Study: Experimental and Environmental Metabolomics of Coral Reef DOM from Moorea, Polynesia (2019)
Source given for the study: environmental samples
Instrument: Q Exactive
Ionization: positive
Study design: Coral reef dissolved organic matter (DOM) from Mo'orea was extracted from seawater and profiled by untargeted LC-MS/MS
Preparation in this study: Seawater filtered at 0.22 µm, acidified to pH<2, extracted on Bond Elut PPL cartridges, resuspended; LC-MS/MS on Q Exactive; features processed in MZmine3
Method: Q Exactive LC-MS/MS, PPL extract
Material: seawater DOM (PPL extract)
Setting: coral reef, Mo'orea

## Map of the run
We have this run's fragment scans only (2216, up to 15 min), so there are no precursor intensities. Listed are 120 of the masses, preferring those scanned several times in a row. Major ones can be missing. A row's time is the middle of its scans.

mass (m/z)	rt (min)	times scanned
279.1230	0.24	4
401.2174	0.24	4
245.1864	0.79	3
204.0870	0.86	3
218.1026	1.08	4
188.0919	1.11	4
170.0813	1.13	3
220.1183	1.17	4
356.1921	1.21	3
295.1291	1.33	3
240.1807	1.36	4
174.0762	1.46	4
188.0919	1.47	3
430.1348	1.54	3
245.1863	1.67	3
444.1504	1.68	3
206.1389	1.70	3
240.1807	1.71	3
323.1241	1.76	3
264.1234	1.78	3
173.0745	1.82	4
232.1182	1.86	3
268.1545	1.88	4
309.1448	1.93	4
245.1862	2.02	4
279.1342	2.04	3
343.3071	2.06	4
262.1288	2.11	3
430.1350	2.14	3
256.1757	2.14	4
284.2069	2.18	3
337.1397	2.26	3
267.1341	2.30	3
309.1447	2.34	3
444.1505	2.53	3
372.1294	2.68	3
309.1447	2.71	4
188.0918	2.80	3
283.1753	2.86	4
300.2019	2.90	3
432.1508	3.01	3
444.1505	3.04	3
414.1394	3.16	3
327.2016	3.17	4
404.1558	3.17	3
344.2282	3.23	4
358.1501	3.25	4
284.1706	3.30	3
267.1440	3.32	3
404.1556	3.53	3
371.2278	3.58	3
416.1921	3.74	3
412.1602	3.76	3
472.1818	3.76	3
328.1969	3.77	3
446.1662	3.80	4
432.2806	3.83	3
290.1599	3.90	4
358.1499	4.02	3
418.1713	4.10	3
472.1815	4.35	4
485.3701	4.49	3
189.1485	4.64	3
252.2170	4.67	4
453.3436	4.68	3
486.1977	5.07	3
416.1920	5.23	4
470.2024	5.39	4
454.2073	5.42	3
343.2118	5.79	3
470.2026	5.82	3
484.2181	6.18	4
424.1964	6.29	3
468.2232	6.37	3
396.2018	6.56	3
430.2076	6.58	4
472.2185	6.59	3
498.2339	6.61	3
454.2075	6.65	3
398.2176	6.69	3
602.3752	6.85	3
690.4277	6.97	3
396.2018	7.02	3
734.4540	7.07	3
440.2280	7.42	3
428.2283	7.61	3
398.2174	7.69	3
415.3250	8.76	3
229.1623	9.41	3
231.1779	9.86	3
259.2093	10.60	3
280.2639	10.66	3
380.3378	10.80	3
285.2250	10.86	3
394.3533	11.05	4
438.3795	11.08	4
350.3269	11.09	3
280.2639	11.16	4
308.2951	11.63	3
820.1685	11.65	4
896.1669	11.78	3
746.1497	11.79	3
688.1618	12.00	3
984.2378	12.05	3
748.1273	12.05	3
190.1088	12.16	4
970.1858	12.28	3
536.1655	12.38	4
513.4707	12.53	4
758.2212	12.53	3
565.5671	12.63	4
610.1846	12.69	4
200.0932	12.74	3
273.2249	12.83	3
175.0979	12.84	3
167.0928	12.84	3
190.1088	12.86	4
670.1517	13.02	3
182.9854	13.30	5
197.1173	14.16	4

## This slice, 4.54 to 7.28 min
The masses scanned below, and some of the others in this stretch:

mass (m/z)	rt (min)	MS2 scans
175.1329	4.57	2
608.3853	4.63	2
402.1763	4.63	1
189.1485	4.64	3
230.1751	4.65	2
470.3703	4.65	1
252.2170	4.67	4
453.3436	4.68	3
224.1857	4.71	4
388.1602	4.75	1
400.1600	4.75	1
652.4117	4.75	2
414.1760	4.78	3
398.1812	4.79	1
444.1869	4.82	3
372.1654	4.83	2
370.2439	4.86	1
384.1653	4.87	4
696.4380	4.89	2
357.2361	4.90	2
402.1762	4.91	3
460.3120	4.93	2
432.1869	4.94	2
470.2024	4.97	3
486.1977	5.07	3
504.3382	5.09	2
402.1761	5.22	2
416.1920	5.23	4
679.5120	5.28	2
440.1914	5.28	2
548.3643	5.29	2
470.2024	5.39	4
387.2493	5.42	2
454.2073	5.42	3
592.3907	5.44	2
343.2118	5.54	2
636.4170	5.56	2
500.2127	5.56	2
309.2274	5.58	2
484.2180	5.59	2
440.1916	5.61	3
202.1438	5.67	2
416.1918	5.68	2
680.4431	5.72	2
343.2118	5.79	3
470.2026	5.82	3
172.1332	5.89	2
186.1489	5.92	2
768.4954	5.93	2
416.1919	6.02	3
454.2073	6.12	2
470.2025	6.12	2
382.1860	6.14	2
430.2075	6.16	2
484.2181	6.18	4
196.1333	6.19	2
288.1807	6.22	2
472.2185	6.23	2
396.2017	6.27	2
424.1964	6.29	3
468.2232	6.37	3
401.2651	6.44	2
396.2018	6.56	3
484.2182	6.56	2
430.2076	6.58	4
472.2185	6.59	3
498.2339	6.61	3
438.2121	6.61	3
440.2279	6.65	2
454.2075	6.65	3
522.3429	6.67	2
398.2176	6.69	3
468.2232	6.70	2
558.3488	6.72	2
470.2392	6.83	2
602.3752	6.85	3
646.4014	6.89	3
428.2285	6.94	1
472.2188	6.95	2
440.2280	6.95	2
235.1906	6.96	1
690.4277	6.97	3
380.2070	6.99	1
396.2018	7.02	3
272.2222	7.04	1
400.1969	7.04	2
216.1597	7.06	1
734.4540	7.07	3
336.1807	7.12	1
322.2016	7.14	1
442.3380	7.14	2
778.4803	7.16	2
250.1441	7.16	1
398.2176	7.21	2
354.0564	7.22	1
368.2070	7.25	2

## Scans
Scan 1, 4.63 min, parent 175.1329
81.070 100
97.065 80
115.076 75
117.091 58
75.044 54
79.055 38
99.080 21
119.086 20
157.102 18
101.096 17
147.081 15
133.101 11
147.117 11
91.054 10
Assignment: Ion C9H19O3+, likely [M+H]+ of C9H18O3; structure open. Confidence 0.86.
Annotated peaks: 75.044 = C3H7O2+ | 79.055 = C6H7+ | 81.070 = C6H9+ | 91.054 = C7H7+ | 97.065 = C6H9O+ | 99.080 = C6H11O+ loss of C3H8O2 | 101.096 = C6H13O+ loss of C3H6O2 | 115.076 = C6H11O2+ loss of C3H8O | 117.091 = C6H13O2+ loss of C3H6O

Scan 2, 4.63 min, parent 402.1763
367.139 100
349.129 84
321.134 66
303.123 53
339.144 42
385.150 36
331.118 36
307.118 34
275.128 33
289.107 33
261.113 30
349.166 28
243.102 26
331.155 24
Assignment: Ion C18H28NO9+, likely [M+NH4]+ of C18H24O9; structure open. Confidence 0.98.
Annotated peaks: 243.102 = C15H15O3+ | 261.113 = C15H17O4+ | 275.128 = C16H19O4+ | 289.107 = C16H17O5+ | 303.123 = C17H19O5+ | 307.118 = C16H19O6+ | 321.134 = C17H21O6+ | 331.118 = C18H19O6+ | 339.144 = C17H23O7+ loss of CH5NO2 | 349.129 = C18H21O7+ loss of 2 H2O + NH3 | 367.139 = C18H23O8+ loss of H2O + NH3 | 385.150 = C18H25O9+ loss of NH3

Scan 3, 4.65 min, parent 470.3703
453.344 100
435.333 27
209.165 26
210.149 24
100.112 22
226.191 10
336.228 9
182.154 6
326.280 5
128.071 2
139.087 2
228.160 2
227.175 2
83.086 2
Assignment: [M+NH4]+ of C24H44N4O4; best candidate, uncertain: O=C1CCCCC(=O)NCCCCCCNC(=O)CCCCC(=O)NCCCCCCN1. Confidence 0.68. Class: Lactams.
Annotated peaks: 100.112 = C6H14N+ | 182.154 = C11H20NO+ | 209.165 = C12H21N2O+ | 210.149 = C12H20NO2+ | 226.191 = C12H24N3O+ | 326.280 = C18H36N3O2+ | 435.333 = C24H43N4O3+ loss of H2O + NH3 | 453.344 = C24H45N4O4+ loss of NH3
Chance of each structure for C24H44N4O4 [M+NH4]+: 0.68 O=C1CCCCC(=O)NCCCCCCNC(=O)CCCCC(=O)NCCCCCCN1 | 0.32 none of these

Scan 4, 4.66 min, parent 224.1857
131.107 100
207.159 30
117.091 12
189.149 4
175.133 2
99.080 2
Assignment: Ion C10H26NO4+, likely [M+NH4]+ of C10H22O4; structure open. Confidence 0.99. Class: Organooxygen compounds.
Annotated peaks: 117.091 = C6H13O2+ | 131.107 = C7H15O2+ | 207.159 = C10H23O4+ loss of NH3
Chance of each structure for C10H22O4 [M+NH4]+: 0.08 COCC(C)OCC(C)OCC(C)O | 0.07 3-[3-(3-methoxypropoxy)propoxy]propan-1-ol, COCCCOCCCOCCCO | 0.07 1-[1-(2-methoxypropoxy)propan-2-yloxy]propan-2-ol, COC(C)COCC(C)OCC(C)O | 0.03 1-[2-(2-methoxypropoxy)propoxy]propan-2-ol, COC(C)COC(C)COCC(C)O | 0.75 none of these

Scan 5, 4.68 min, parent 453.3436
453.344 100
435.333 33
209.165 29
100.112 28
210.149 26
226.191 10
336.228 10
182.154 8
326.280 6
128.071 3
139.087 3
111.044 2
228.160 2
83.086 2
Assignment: Elutes with scan 3, and together they fit one molecule, C24H44N4O4, as [M+NH4]+ there and [M+H]+ here. So this ion is probably C24H45N4O4+.
Annotated peaks: 83.086 = C6H11+ | 100.112 = C6H14N+ | 111.044 = C6H7O2+ | 128.071 = C6H10NO2+ | 139.087 = C7H11N2O+ | 182.154 = C11H20NO+ | 209.165 = C12H21N2O+ | 210.149 = C12H20NO2+ | 226.191 = C12H24N3O+ | 228.160 = C12H22NO3+ | 326.280 = C18H36N3O2+ | 336.228 = C18H30N3O3+ | 435.333 = C24H43N4O3+ loss of H2O | 453.344 = C24H45N4O4+ (precursor)

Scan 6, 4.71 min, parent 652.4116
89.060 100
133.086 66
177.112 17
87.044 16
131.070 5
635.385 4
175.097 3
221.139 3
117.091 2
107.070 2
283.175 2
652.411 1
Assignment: Formula C28H58O15, ion [M+NH4]+. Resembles HO-PEG14-OH (C(COCCOCCOCCOCCOCCOCCOCCOCCOCCOCCOCCOCCO)OCCO) but not peak for peak; possibly an isomer.
Annotated peaks: 87.044 = C4H7O2+ | 89.060 = C4H9O2+ | 117.091 = C6H13O2+ | 131.070 = C6H11O3+ | 133.086 = C6H13O3+ | 175.097 = C8H15O4+ | 177.112 = C8H17O4+ | 221.139 = C10H21O5+ | 635.385 = C28H59O15+ loss of NH3 | 652.411 = C28H62NO15+ (precursor)

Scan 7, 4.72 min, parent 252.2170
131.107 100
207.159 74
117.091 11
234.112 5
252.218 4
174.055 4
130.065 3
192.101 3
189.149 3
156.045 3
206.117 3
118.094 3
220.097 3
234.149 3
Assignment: Ion C12H30NO4+, likely [M+NH4]+ of C12H26O4; structure open. Confidence 0.92.
Annotated peaks: 117.091 = C6H13O2+ | 131.107 = C7H15O2+ | 207.159 = C10H23O4+ loss of C2H7N | 252.218 = C12H30NO4+ (precursor)

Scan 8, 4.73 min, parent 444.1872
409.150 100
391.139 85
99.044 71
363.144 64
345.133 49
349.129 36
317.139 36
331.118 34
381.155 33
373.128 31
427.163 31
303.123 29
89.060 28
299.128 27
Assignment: Ion C20H30NO10+, likely [M+NH4]+ of C20H26O10; structure open. Confidence 0.93.
Annotated peaks: 89.060 = C4H9O2+ | 99.044 = C5H7O2+ | 299.128 = C18H19O4+ | 303.123 = C17H19O5+ | 317.139 = C18H21O5+ | 331.118 = C18H19O6+ | 345.133 = C19H21O6+ | 349.129 = C18H21O7+ | 363.144 = C19H23O7+ | 373.128 = C20H21O7+ | 381.155 = C19H25O8+ loss of CH5NO2 | 391.139 = C20H23O8+ loss of 2 H2O + NH3 | 409.150 = C20H25O9+ loss of H2O + NH3

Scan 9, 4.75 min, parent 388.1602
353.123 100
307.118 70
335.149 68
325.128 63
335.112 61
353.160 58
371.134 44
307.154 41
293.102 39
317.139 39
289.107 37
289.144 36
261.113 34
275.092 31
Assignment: Ion C17H26NO9+, likely [M+NH4]+ of C17H22O9; structure open. Confidence 0.98. Class: Prenol lipids.
Annotated peaks: 261.113 = C15H17O4+ | 275.092 = C15H15O5+ | 289.107 = C16H17O5+ | 293.102 = C15H17O6+ | 307.118 = C16H19O6+ | 325.128 = C16H21O7+ loss of CH5NO2 | 335.112 = C17H19O7+ loss of 2 H2O + NH3 | 353.123 = C17H21O8+ loss of H2O + NH3 | 371.134 = C17H23O9+ loss of NH3

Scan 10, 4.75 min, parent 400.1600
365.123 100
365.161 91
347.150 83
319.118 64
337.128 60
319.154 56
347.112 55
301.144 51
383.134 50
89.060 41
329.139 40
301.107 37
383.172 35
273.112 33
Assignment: Ion C18H26NO9+, likely [M+NH4]+ of C18H22O9; structure open. Confidence 0.97.
Annotated peaks: 89.060 = C4H9O2+ | 273.112 = C16H17O4+ | 301.107 = C17H17O5+ | 319.118 = C17H19O6+ | 337.128 = C17H21O7+ loss of CH5NO2 | 347.112 = C18H19O7+ loss of 2 H2O + NH3 | 365.123 = C18H21O8+ loss of H2O + NH3 | 383.134 = C18H23O9+ loss of NH3

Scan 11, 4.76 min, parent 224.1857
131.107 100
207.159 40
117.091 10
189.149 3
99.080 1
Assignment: Ion C10H26NO4+, likely [M+NH4]+ of C10H22O4; structure open. Confidence 0.99. Class: Organooxygen compounds.
Annotated peaks: 117.091 = C6H13O2+ | 131.107 = C7H15O2+ | 207.159 = C10H23O4+ loss of NH3
Chance of each structure for C10H22O4 [M+NH4]+: 0.08 COCC(C)OCC(C)OCC(C)O | 0.07 3-[3-(3-methoxypropoxy)propoxy]propan-1-ol, COCCCOCCCOCCCO | 0.07 1-[1-(2-methoxypropoxy)propan-2-yloxy]propan-2-ol, COC(C)COCC(C)OCC(C)O | 0.03 1-[2-(2-methoxypropoxy)propoxy]propan-2-ol, COC(C)COC(C)COCC(C)O | 0.75 none of these

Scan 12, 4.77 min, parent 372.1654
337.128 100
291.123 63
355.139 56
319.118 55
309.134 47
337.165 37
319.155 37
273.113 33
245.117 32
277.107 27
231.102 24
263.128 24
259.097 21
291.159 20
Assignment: Ion C17H26NO8+, likely [M+NH4]+ of C17H22O8; structure open. Confidence 0.97.
Annotated peaks: 231.102 = C14H15O3+ | 245.117 = C15H17O3+ | 259.097 = C15H15O4+ | 263.128 = C15H19O4+ | 273.113 = C16H17O4+ | 277.107 = C15H17O5+ | 291.123 = C16H19O5+ | 309.134 = C16H21O6+ loss of CH5NO2 | 319.118 = C17H19O6+ loss of 2 H2O + NH3 | 337.128 = C17H21O7+ loss of H2O + NH3 | 355.139 = C17H23O8+ loss of NH3

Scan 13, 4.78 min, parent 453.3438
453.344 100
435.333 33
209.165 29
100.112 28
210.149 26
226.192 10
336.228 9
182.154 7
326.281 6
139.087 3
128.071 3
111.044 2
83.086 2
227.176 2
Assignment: Comes out with scan 3, and together they fit one molecule, C24H44N4O4, as [M+NH4]+ there and [M+H]+ here. The ion is then C24H45N4O4+.
Annotated peaks: 83.086 = C6H11+ | 100.112 = C6H14N+ | 111.044 = C6H7O2+ | 128.071 = C6H10NO2+ | 139.087 = C7H11N2O+ | 182.154 = C11H20NO+ | 209.165 = C12H21N2O+ | 210.149 = C12H20NO2+ | 226.192 = C12H24N3O+ | 227.176 = C12H23N2O2+ | 326.281 = C18H36N3O2+ | 336.228 = C18H30N3O3+ | 435.333 = C24H43N4O3+ loss of H2O | 453.344 = C24H45N4O4+ (precursor)

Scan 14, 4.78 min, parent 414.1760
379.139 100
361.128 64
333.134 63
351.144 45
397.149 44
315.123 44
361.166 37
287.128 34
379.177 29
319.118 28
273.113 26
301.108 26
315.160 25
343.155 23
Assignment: Ion formula C19H28NO9+; adduct and structure open. Confidence 1.00.
Annotated peaks: 273.113 = C16H17O4+ | 287.128 = C17H19O4+ | 301.108 = C17H17O5+ | 315.123 = C18H19O5+ | 319.118 = C17H19O6+ | 333.134 = C18H21O6+ | 351.144 = C18H23O7+ loss of CH5NO2 | 361.128 = C19H21O7+ loss of 2 H2O + NH3 | 379.139 = C19H23O8+ loss of H2O + NH3 | 397.149 = C19H25O9+ loss of NH3

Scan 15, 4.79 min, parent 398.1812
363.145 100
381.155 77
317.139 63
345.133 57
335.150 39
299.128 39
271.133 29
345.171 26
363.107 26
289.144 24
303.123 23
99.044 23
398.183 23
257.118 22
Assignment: Ion C19H28NO8+, likely [M+NH4]+ of C19H24O8; structure open. Confidence 0.97.
Annotated peaks: 99.044 = C5H7O2+ | 257.118 = C16H17O3+ | 271.133 = C17H19O3+ | 289.144 = C17H21O4+ | 299.128 = C18H19O4+ | 303.123 = C17H19O5+ | 317.139 = C18H21O5+ | 335.150 = C18H23O6+ loss of CH5NO2 | 345.133 = C19H21O6+ loss of 2 H2O + NH3 | 363.145 = C19H23O7+ loss of H2O + NH3 | 381.155 = C19H25O8+ loss of NH3 | 398.183 = C19H28NO8+ (precursor)

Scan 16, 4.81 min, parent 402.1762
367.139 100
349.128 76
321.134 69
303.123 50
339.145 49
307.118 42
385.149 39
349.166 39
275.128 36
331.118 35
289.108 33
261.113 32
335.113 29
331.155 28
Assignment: Ion C18H28NO9+, likely [M+NH4]+ of C18H24O9; structure open. Confidence 0.97.
Annotated peaks: 261.113 = C15H17O4+ | 275.128 = C16H19O4+ | 289.108 = C16H17O5+ | 303.123 = C17H19O5+ | 307.118 = C16H19O6+ | 321.134 = C17H21O6+ | 331.118 = C18H19O6+ | 335.113 = C17H19O7+ | 339.145 = C17H23O7+ loss of CH5NO2 | 349.128 = C18H21O7+ loss of 2 H2O + NH3 | 367.139 = C18H23O8+ loss of H2O + NH3 | 385.149 = C18H25O9+ loss of NH3

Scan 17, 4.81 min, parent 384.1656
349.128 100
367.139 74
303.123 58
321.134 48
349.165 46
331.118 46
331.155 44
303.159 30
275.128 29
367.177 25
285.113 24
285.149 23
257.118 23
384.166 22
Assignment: Ion formula C18H26NO8+; adduct and structure open. Confidence 1.00.
Annotated peaks: 257.118 = C16H17O3+ | 275.128 = C16H19O4+ | 285.113 = C17H17O4+ | 303.123 = C17H19O5+ | 321.134 = C17H21O6+ loss of CH5NO2 | 331.118 = C18H19O6+ loss of 2 H2O + NH3 | 349.128 = C18H21O7+ loss of H2O + NH3 | 367.139 = C18H23O8+ loss of NH3 | 384.166 = C18H26NO8+ (precursor)

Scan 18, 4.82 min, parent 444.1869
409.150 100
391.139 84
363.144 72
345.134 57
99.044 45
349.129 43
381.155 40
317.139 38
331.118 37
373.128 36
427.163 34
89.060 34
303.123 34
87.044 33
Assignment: Ion C20H30NO10+, likely [M+NH4]+ of C20H26O10; structure open. Confidence 0.98.
Annotated peaks: 87.044 = C4H7O2+ | 89.060 = C4H9O2+ | 99.044 = C5H7O2+ | 303.123 = C17H19O5+ | 317.139 = C18H21O5+ | 331.118 = C18H19O6+ | 345.134 = C19H21O6+ | 349.129 = C18H21O7+ | 363.144 = C19H23O7+ | 373.128 = C20H21O7+ | 381.155 = C19H25O8+ loss of CH5NO2 | 391.139 = C20H23O8+ loss of 2 H2O + NH3 | 409.150 = C20H25O9+ loss of H2O + NH3

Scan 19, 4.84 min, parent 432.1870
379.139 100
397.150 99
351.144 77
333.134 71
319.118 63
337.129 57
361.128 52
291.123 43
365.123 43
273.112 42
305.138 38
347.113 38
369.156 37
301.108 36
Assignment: Ion C19H30NO10+, likely [M+NH4]+ of C19H26O10; structure open. Confidence 0.93.
Annotated peaks: 273.112 = C16H17O4+ | 291.123 = C16H19O5+ | 301.108 = C17H17O5+ | 305.138 = C17H21O5+ | 319.118 = C17H19O6+ | 333.134 = C18H21O6+ | 337.129 = C17H21O7+ | 347.113 = C18H19O7+ | 351.144 = C18H23O7+ | 361.128 = C19H21O7+ | 365.123 = C18H21O8+ | 369.156 = C18H25O8+ loss of CH5NO2 | 379.139 = C19H23O8+ loss of 2 H2O + NH3 | 397.150 = C19H25O9+ loss of H2O + NH3

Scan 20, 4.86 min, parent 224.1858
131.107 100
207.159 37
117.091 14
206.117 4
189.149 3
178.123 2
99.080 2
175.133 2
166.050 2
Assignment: Ion C10H26NO4+, likely [M+NH4]+ of C10H22O4; structure open. Confidence 0.99. Class: Organooxygen compounds.
Annotated peaks: 117.091 = C6H13O2+ | 131.107 = C7H15O2+ | 207.159 = C10H23O4+ loss of NH3
Chance of each structure for C10H22O4 [M+NH4]+: 0.08 COCC(C)OCC(C)OCC(C)O | 0.07 3-[3-(3-methoxypropoxy)propoxy]propan-1-ol, COCCCOCCCOCCCO | 0.07 1-[1-(2-methoxypropoxy)propan-2-yloxy]propan-2-ol, COC(C)COCC(C)OCC(C)O | 0.03 1-[2-(2-methoxypropoxy)propoxy]propan-2-ol, COC(C)COC(C)COCC(C)O | 0.75 none of these

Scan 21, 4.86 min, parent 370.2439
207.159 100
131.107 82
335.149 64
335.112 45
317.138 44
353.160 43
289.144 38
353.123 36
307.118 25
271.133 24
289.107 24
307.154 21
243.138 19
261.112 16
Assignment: Ion formula C16H36NO8+; adduct and structure open. This scan alone may not settle the call. Much of the strong signal is not assigned to this ion.

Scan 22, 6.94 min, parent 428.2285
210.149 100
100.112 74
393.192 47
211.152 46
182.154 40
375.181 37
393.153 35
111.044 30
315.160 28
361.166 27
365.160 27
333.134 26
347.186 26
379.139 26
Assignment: Ion formula C21H34NO8+; adduct and structure open. Confidence 0.99.
Annotated peaks: 111.044 = C6H7O2+ | 182.154 = C11H20NO+ | 210.149 = C12H20NO2+ | 315.160 = C19H23O4+ | 333.134 = C18H21O6+ | 347.186 = C20H27O5+ | 361.166 = C20H25O6+ | 365.160 = C19H25O7+ | 375.181 = C21H27O6+ loss of 2 H2O + NH3 | 393.192 = C21H29O7+ loss of H2O + NH3

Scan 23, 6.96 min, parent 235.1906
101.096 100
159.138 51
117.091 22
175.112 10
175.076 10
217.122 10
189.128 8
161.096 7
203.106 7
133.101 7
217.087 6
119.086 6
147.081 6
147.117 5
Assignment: Ion C12H27O4+, likely [M+H]+ of C12H26O4; structure open. Confidence 0.91. Class: Organooxygen compounds.
Annotated peaks: 101.096 = C6H13O+ | 117.091 = C6H13O2+ | 119.086 = C9H11+ | 133.101 = C10H13+ | 147.117 = C11H15+ | 159.138 = C9H19O2+ loss of C3H8O2

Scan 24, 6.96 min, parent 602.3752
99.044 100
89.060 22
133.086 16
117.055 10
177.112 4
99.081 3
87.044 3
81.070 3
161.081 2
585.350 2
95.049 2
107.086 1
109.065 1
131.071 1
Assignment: Ion C27H56NO13+, likely [M+NH4]+ of C27H52O13; structure open. Confidence 0.96.
Annotated peaks: 89.060 = C4H9O2+ | 99.044 = C5H7O2+ | 117.055 = C5H9O3+ | 133.086 = C6H13O3+

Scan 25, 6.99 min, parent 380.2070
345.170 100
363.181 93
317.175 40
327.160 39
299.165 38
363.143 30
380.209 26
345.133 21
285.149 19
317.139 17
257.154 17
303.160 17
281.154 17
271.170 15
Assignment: Ion C20H30NO6+, likely [M+NH4]+ of C20H26O6; structure open. Confidence 0.98.
Annotated peaks: 257.154 = C17H21O2+ | 271.170 = C18H23O2+ | 281.154 = C19H21O2+ | 285.149 = C18H21O3+ | 299.165 = C19H23O3+ | 303.160 = C18H23O4+ loss of C2H7NO2 | 317.139 = C18H21O5+ | 317.175 = C19H25O4+ loss of CH5NO2 | 327.160 = C20H23O4+ loss of 2 H2O + NH3 | 345.170 = C20H25O5+ loss of H2O + NH3 | 363.181 = C20H27O6+ loss of NH3 | 380.209 = C20H30NO6+ (precursor)

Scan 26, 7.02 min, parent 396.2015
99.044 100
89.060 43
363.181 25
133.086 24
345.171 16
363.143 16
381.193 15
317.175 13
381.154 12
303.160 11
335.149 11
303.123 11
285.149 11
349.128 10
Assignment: Ion C20H30NO7+, likely [M+NH4]+ of C20H26O7; structure open. Confidence 0.96.
Annotated peaks: 89.060 = C4H9O2+ | 99.044 = C5H7O2+ | 133.086 = C6H13O3+ | 285.149 = C18H21O3+ | 303.123 = C17H19O5+ | 303.160 = C18H23O4+ loss of C2H7NO3 | 317.175 = C19H25O4+ loss of CH5NO3 | 335.149 = C18H23O6+ loss of C2H7NO

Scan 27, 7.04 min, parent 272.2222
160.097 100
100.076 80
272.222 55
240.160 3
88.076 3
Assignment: Ion C15H30NO3+, likely [M+H]+ of C15H29NO3; structure open. Confidence 0.98.
Annotated peaks: 100.076 = C5H10NO+ | 160.097 = C7H14NO3+ | 272.222 = C15H30NO3+ (precursor)

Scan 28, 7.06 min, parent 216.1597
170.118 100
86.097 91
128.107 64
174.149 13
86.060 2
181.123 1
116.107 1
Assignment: Best structure, with high confidence: Ethyl 3-(N-butylacetamido)propionate, CCCCN(CCC(=O)OCC)C(C)=O (C11H21NO3, [M+H]+). Confidence 0.96. Class: Carboxylic acids and derivatives.
Annotated peaks: 86.097 = C5H12N+ | 128.107 = C7H14NO+ (piece *CN(CCCC)C(C)=O) | 170.118 = C9H16NO2+ loss of C2H6O | 174.149 = C9H20NO2+ loss of C2H2O
Chance of each structure for C11H21NO3 [M+H]+: 0.96 Ethyl 3-(N-butylacetamido)propionate, CCCCN(CCC(=O)OCC)C(C)=O | 0.04 none of these

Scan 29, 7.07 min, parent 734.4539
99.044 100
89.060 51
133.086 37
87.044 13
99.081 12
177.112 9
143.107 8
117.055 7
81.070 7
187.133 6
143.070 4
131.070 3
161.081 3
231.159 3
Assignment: Ion C33H68NO16+, likely [M+NH4]+ of C33H64O16; structure open. Confidence 0.97.
Annotated peaks: 81.070 = C6H9+ | 87.044 = C4H7O2+ | 89.060 = C4H9O2+ | 99.044 = C5H7O2+ | 99.081 = C6H11O+ | 117.055 = C5H9O3+ | 133.086 = C6H13O3+ | 143.107 = C8H15O2+ | 177.112 = C8H17O4+ | 187.133 = C10H19O3+

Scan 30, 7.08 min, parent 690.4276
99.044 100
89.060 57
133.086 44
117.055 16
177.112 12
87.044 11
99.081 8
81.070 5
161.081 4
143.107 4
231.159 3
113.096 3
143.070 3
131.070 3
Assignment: Ion C31H64NO15+, likely [M+NH4]+ of C31H60O15; structure open. Confidence 0.99. Class: Organooxygen compounds.
Annotated peaks: 81.070 = C6H9+ | 87.044 = C4H7O2+ | 89.060 = C4H9O2+ | 99.044 = C5H7O2+ | 99.081 = C6H11O+ | 117.055 = C5H9O3+ | 133.086 = C6H13O3+ | 177.112 = C8H17O4+
Chance of each structure for C31H60O15 [M+NH4]+: 0.19 C#CCOCCOCCOCCOCCOCCOCCOCCOCCOCCOCCOCCOCCOCCOCCO | 0.06 C=CC(=O)OCCOCCOCCOCCOCCOCCOCCOCCOCCOCCOCCOCCOCCOCC | 0.75 none of these

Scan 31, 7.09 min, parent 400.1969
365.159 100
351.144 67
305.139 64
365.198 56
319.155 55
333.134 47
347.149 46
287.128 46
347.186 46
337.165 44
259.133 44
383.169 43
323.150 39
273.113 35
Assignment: Ion formula C19H30NO8+; adduct and structure open. Confidence 1.00.
Annotated peaks: 259.133 = C16H19O3+ | 273.113 = C16H17O4+ | 287.128 = C17H19O4+ | 305.139 = C17H21O5+ | 319.155 = C18H23O5+ | 323.150 = C17H23O6+ loss of C2H7NO2 | 333.134 = C18H21O6+ | 337.165 = C18H25O6+ loss of CH5NO2 | 347.149 = C19H23O6+ loss of 2 H2O + NH3 | 351.144 = C18H23O7+ | 365.159 = C19H25O7+ loss of H2O + NH3 | 383.169 = C19H27O8+ loss of NH3

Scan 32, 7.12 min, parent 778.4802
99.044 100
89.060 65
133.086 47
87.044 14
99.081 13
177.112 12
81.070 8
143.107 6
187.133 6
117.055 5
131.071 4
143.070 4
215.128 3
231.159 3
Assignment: Ion C35H72NO17+, likely [M+NH4]+ of C35H68O17; structure open. Confidence 0.99.
Annotated peaks: 81.070 = C6H9+ | 87.044 = C4H7O2+ | 89.060 = C4H9O2+ | 99.044 = C5H7O2+ | 99.081 = C6H11O+ | 117.055 = C5H9O3+ | 133.086 = C6H13O3+ | 143.107 = C8H15O2+ | 177.112 = C8H17O4+ | 187.133 = C10H19O3+
Chance of each structure for C35H68O17 [M+NH4]+: 0.16 C#CCOCCOCCOCCOCCOCCOCCOCCOCCOCCOCCOCCOCCOCCOCCOCCOCCO | 0.84 none of these

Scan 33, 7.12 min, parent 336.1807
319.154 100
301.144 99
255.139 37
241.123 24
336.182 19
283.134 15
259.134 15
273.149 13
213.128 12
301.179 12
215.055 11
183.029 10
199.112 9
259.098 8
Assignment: Ion C18H26NO5+, likely [M+NH4]+ of C18H22O5; structure open. Confidence 0.97.
Annotated peaks: 183.029 = C8H7O5+ | 199.112 = C14H15O+ | 213.128 = C15H17O+ | 241.123 = C16H17O2+ | 255.139 = C17H19O2+ | 273.149 = C17H21O3+ loss of CH5NO2 | 283.134 = C18H19O3+ loss of 2 H2O + NH3 | 301.144 = C18H21O4+ loss of H2O + NH3 | 319.154 = C18H23O5+ loss of NH3 | 336.182 = C18H26NO5+ (precursor)

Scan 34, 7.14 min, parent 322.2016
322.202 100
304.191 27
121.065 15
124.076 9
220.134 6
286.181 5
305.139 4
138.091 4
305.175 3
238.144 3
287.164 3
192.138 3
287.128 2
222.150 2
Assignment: Ion formula C18H28NO4+; adduct and structure open. Confidence 1.00.
Annotated peaks: 121.065 = C8H9O+ | 124.076 = C7H10NO+ | 138.091 = C8H12NO+ | 192.138 = C12H18NO+ | 220.134 = C13H18NO2+ | 222.150 = C13H20NO2+ | 238.144 = C13H20NO3+ loss of C5H8O | 286.181 = C18H24NO2+ loss of 2 H2O | 287.164 = C18H23O3+ loss of H2O + NH3 | 304.191 = C18H26NO3+ loss of H2O | 305.175 = C18H25O4+ loss of NH3 | 322.202 = C18H28NO4+ (precursor)

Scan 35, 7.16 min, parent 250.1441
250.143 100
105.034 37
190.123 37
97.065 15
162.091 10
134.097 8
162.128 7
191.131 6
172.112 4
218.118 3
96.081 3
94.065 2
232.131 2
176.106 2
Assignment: Ion formula C14H20NO3+; adduct and structure open. Confidence 0.99.
Annotated peaks: 94.065 = C6H8N+ | 96.081 = C6H10N+ | 97.065 = C6H9O+ | 105.034 = C7H5O+ | 134.097 = C9H12N+ | 162.091 = C10H12NO+ loss of C4H8O2 | 162.128 = C11H16N+ loss of C3H4O3 | 172.112 = C12H14N+ loss of C2H6O3 | 176.106 = C11H14NO+ loss of C3H6O2 | 190.123 = C12H16NO+ loss of C2H4O2 | 191.131 = C12H17NO+• | 218.118 = C13H16NO2+ loss of CH4O | 250.143 = C14H20NO3+ (precursor)

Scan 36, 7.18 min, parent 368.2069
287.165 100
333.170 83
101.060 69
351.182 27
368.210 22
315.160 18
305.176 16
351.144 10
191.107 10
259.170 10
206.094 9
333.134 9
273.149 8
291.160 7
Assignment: Ion C19H30NO6+, likely [M+NH4]+ of C19H26O6; structure open. Confidence 0.95.
Annotated peaks: 101.060 = C5H9O2+ | 191.107 = C12H15O2+ | 259.170 = C17H23O2+ | 273.149 = C17H21O3+ | 287.165 = C18H23O3+ | 291.160 = C17H23O4+ loss of C2H7NO2 | 305.176 = C18H25O4+ loss of CH5NO2 | 315.160 = C19H23O4+ loss of 2 H2O + NH3 | 333.170 = C19H25O5+ loss of H2O + NH3 | 351.182 = C19H27O6+ loss of NH3 | 368.210 = C19H30NO6+ (precursor)

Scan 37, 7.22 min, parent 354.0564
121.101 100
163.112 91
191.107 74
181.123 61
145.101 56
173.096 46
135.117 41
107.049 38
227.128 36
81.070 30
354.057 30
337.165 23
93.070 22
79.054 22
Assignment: Tentative formulas, best first: C16H17ClNO4S+ 0.35. Small ions: 145.101 C11H13+, 135.117 C10H15+, 121.101 C9H13+, 107.049 C7H7O+, 93.070 C7H9+, 81.070 C6H9+, 79.054 C6H7+.

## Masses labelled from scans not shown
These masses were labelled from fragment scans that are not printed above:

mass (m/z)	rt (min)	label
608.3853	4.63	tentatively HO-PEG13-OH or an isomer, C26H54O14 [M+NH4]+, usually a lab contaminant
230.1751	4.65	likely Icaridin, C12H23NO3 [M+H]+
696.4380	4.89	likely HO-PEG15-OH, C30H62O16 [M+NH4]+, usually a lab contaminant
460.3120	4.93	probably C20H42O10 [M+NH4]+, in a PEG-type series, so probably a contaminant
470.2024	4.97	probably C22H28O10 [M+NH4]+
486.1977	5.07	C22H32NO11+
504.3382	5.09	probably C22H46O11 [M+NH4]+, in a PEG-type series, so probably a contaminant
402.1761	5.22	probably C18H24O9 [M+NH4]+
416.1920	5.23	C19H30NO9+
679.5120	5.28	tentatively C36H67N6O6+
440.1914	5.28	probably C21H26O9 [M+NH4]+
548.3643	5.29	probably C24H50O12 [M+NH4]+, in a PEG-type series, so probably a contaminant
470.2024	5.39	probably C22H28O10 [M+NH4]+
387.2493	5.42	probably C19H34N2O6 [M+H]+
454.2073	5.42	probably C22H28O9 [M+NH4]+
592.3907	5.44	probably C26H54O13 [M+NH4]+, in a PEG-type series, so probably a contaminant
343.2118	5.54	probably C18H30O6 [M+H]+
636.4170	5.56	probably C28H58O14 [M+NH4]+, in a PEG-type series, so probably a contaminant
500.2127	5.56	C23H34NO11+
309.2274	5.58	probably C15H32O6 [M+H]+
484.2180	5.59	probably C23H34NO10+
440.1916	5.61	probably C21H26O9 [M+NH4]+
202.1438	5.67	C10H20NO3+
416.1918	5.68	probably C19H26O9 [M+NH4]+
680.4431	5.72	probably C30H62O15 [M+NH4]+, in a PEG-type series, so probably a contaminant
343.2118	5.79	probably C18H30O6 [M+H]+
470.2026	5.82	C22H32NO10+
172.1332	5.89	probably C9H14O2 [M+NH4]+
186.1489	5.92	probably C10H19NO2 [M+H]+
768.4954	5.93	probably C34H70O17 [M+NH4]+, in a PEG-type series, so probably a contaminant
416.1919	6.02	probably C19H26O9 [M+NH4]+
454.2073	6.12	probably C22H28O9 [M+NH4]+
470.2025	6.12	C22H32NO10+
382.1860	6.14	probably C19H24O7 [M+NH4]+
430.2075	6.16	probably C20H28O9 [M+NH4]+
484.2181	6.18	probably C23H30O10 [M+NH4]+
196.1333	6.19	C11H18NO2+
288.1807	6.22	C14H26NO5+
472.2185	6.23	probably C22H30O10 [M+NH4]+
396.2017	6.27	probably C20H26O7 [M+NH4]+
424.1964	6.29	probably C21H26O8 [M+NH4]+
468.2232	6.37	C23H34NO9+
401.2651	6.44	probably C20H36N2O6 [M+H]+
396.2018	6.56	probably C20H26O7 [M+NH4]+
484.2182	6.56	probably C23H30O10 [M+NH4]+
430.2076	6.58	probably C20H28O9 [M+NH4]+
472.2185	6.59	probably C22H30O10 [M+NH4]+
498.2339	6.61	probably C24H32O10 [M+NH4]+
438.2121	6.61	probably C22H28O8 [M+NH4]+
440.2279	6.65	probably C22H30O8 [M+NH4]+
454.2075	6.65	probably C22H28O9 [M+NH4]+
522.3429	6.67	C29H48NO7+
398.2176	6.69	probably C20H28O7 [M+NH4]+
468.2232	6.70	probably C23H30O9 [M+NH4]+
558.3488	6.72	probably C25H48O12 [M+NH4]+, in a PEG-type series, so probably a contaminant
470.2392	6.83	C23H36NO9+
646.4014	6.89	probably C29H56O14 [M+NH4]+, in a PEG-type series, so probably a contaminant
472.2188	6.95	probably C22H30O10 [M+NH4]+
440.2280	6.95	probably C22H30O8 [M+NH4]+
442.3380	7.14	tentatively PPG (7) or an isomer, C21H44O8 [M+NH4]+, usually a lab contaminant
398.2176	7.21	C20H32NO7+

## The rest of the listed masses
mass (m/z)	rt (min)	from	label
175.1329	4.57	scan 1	probably C9H18O3 [M+H]+
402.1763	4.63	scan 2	probably C18H24O9 [M+NH4]+
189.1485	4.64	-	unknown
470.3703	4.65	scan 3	tentatively O=C1CCCCC(=O)NCCCCCCNC(=O)CCCCC(=O)NCCCCCCN1, C24H44N4O4 [M+NH4]+, usually a lab contaminant
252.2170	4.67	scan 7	probably C12H26O4 [M+NH4]+
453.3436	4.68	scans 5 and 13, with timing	probably [M+H]+ of the molecule that gives 470.3703 (tentatively O=C1CCCCC(=O)NCCCCCCNC(=O)CCCCC(=O)NCCCCCCN1), usually a lab contaminant
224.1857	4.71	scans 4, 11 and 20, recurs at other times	probably C10H22O4 [M+NH4]+ (perhaps background, or a peak's tail)
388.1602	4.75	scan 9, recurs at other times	probably C17H22O9 [M+NH4]+ (perhaps background, or a peak's tail)
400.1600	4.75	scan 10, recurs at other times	probably C18H22O9 [M+NH4]+ (perhaps background, or a peak's tail)
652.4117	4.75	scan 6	tentatively HO-PEG14-OH or an isomer, C28H58O15 [M+NH4]+, usually a lab contaminant
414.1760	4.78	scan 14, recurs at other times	C19H28NO9+ (perhaps background, or a peak's tail)
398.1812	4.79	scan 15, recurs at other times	probably C19H24O8 [M+NH4]+ (perhaps background, or a peak's tail)
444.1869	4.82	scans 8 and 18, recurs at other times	probably C20H26O10 [M+NH4]+ (perhaps background, or a peak's tail)
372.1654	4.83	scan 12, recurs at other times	probably C17H22O8 [M+NH4]+ (perhaps background, or a peak's tail)
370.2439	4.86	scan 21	probably C16H36NO8+ (the spectrum may be mixed)
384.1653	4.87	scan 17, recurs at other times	C18H26NO8+ (perhaps background, or a peak's tail)
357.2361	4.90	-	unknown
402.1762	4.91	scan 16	probably C18H24O9 [M+NH4]+
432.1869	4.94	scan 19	probably C19H26O10 [M+NH4]+
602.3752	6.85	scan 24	probably C27H52O13 [M+NH4]+, in a PEG-type series, so probably a contaminant
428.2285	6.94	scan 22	C21H34NO8+
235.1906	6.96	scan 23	probably C12H26O4 [M+H]+
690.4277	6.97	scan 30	probably C31H60O15 [M+NH4]+, in a PEG-type series, so probably a contaminant
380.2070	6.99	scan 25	probably C20H26O6 [M+NH4]+
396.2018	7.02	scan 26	probably C20H26O7 [M+NH4]+
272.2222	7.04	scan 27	probably C15H29NO3 [M+H]+
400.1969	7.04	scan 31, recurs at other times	C19H30NO8+ (perhaps background, or a peak's tail)
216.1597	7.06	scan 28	Ethyl 3-(N-butylacetamido)propionate, C11H21NO3 [M+H]+
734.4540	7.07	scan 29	probably C33H64O16 [M+NH4]+, in a PEG-type series, so probably a contaminant
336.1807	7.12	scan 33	probably C18H22O5 [M+NH4]+
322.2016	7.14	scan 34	C18H28NO4+
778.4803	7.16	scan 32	probably C35H68O17 [M+NH4]+, in a PEG-type series, so probably a contaminant
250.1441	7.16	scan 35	C14H20NO3+
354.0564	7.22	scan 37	unknown
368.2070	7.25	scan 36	probably C19H26O6 [M+NH4]+

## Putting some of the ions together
- At 4.65 min, 2 masses probably come from one molecule, tentatively O=C1CCCCC(=O)NCCCCCCNC(=O)CCCCC(=O)NCCCCCCN1 (C24H44N4O4), usually a lab contaminant: 470.3703 [M+NH4]+ and 453.3436 [M+H]+.